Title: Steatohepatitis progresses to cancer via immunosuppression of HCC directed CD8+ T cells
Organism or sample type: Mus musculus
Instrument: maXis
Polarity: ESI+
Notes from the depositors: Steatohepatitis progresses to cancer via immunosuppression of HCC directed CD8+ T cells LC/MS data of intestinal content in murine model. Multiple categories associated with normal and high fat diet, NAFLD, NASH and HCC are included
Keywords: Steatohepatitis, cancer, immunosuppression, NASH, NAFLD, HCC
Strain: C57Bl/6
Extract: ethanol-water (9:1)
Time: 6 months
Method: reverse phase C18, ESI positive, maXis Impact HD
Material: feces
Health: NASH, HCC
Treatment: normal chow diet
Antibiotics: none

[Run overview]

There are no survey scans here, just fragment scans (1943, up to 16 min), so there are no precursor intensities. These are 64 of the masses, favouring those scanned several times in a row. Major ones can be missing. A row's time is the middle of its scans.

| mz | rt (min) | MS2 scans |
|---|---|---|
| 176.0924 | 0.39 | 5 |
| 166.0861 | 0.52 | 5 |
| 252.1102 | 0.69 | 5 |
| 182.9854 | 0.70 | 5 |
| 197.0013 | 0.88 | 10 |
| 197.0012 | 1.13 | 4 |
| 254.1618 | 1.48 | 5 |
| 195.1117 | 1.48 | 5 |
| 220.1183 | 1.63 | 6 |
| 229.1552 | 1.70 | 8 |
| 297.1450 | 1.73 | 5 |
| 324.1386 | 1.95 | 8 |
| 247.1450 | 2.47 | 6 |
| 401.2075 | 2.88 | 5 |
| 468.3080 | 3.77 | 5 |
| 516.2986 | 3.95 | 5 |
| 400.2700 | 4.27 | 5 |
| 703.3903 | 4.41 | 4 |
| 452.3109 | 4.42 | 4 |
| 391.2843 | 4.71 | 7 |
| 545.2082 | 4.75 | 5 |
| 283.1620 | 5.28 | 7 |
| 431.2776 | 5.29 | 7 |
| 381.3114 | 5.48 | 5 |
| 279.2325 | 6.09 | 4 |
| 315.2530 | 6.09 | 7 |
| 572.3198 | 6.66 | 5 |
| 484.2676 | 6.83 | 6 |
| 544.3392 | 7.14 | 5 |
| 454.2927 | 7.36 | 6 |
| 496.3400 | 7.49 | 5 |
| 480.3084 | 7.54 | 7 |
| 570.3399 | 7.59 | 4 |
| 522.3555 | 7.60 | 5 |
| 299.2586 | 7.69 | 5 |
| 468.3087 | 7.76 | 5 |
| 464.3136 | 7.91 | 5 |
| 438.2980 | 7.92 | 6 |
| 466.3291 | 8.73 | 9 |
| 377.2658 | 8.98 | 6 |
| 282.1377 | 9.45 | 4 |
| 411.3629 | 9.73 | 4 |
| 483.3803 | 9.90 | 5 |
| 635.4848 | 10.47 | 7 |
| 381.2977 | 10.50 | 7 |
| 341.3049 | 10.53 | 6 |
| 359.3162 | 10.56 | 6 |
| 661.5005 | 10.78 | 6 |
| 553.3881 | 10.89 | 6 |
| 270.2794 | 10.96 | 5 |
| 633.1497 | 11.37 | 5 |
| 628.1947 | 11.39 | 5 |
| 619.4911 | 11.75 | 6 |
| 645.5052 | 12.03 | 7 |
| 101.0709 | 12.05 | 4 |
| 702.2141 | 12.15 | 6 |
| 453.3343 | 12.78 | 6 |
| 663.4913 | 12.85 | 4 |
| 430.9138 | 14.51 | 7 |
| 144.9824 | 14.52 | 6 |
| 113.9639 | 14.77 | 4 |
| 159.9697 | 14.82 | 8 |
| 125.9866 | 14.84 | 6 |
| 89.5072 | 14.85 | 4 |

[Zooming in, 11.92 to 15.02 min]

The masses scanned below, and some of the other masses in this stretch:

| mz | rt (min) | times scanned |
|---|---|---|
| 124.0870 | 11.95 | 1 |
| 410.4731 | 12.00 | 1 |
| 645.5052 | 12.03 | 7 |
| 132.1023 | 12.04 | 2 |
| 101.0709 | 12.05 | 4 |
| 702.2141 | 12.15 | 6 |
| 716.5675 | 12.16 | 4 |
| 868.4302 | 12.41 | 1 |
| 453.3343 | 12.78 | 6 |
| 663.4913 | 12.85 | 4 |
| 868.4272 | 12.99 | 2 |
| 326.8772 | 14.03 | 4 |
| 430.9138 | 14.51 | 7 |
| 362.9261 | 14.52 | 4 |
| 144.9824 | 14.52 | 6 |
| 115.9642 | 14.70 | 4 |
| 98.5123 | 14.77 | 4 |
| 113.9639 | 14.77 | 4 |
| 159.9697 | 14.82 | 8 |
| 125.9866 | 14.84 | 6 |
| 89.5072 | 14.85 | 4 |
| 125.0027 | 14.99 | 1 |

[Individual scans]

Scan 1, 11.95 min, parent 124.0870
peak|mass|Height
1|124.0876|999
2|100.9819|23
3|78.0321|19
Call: Tentative composition C6H10N3+. This scan alone may not settle the call.

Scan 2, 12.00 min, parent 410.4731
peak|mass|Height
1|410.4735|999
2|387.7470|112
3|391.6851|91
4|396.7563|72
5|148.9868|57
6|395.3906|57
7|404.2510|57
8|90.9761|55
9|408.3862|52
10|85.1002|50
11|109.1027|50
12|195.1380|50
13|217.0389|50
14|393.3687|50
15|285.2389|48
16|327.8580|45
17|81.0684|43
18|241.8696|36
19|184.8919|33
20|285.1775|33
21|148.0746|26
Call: By mass alone: 109.1027 C8H13+, 85.1002 C6H13+.

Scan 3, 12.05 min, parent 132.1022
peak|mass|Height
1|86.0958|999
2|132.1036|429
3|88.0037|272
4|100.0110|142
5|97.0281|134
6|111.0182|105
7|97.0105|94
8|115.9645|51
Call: [M+H]+ of C6H13NO2; a weak lead is Leucine, CC(C)CC(N)C(=O)O or something close to it. Estimated probability 0.58. Likely class: Carboxylic acids and derivatives. This scan alone may not settle the call.
Peaks:
  86.0958 = C5H12N+
  132.1036 = precursor

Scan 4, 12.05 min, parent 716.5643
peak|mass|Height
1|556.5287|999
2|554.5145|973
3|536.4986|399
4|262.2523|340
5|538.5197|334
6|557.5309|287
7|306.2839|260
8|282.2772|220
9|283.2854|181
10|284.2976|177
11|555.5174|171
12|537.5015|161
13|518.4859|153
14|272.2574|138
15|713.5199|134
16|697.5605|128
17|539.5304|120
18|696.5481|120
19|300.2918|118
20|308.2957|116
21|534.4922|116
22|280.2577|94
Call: C40H78NO9+; most likely C40H77NO9 as [M+H]+. No structure assigned. This scan alone may not settle the call. Estimated probability 0.72.
Peaks:
  262.2523 = C18H32N+
  272.2574 = C16H34NO2+
  282.2772 = C18H36NO+
  284.2976 = C18H38NO+
  300.2918 = C18H38NO2+
  308.2957 = C20H38NO+
  534.4922 = C34H64NO3+
  536.4986 = C34H66NO3+
  538.5197 = C34H68NO3+
  554.5145 = C34H68NO4+
  556.5287 = C34H70NO4+

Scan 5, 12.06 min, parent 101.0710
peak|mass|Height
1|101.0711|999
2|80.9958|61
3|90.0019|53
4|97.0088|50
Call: Tentative composition C4H9N2O+. This scan alone may not settle the call.

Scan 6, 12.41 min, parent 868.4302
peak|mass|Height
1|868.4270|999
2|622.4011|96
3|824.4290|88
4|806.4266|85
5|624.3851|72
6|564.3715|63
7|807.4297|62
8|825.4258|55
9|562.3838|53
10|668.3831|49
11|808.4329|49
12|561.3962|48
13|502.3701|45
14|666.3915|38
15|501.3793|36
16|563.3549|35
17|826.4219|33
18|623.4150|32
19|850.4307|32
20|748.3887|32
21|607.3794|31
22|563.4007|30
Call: Losses from the precursor: C2H2O to 826.4219, HNCO to 825.4258.

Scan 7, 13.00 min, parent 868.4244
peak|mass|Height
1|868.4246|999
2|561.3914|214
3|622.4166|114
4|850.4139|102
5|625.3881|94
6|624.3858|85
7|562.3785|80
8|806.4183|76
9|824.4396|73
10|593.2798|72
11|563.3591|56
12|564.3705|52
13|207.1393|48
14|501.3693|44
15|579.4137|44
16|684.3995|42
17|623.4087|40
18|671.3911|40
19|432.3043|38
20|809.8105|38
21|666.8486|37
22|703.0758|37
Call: Losses from the precursor: H2O to 850.4139, CO2 to 824.4396.

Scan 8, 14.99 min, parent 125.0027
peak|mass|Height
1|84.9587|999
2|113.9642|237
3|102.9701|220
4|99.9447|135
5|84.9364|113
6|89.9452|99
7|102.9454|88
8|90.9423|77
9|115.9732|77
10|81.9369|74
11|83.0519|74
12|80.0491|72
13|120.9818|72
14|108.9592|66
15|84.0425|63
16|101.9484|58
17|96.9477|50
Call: Reads as inorganic or metal-containing ion. Estimated probability 0.80.

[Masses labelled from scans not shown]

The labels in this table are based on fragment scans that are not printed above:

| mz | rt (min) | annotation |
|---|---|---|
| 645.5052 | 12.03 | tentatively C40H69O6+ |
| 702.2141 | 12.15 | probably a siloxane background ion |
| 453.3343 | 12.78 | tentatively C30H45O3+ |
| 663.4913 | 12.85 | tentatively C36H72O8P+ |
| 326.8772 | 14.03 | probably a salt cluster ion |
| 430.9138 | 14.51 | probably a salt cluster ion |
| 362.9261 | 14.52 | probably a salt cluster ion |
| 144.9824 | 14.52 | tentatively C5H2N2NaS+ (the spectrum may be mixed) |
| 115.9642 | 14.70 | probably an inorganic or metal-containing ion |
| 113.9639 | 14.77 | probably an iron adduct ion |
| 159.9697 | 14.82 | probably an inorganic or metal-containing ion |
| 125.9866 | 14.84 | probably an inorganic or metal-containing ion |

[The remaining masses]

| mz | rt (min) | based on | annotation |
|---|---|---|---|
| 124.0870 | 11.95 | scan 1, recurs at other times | tentatively C6H10N3+ (perhaps background, or a peak's tail) |
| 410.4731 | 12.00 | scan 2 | unlabelled |
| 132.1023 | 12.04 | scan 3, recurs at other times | tentatively Leucine or an isomer, C6H13NO2 [M+H]+ (perhaps background, or a peak's tail) |
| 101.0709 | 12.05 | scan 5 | tentatively C4H9N2O+ |
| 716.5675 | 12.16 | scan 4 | probably C40H77NO9 [M+H]+ |
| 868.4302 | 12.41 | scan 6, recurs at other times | unlabelled (perhaps background, or a peak's tail) |
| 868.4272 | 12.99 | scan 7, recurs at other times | unlabelled (perhaps background, or a peak's tail) |
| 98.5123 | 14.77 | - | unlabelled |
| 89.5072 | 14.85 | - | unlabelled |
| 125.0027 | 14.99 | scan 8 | probably an inorganic or metal-containing ion |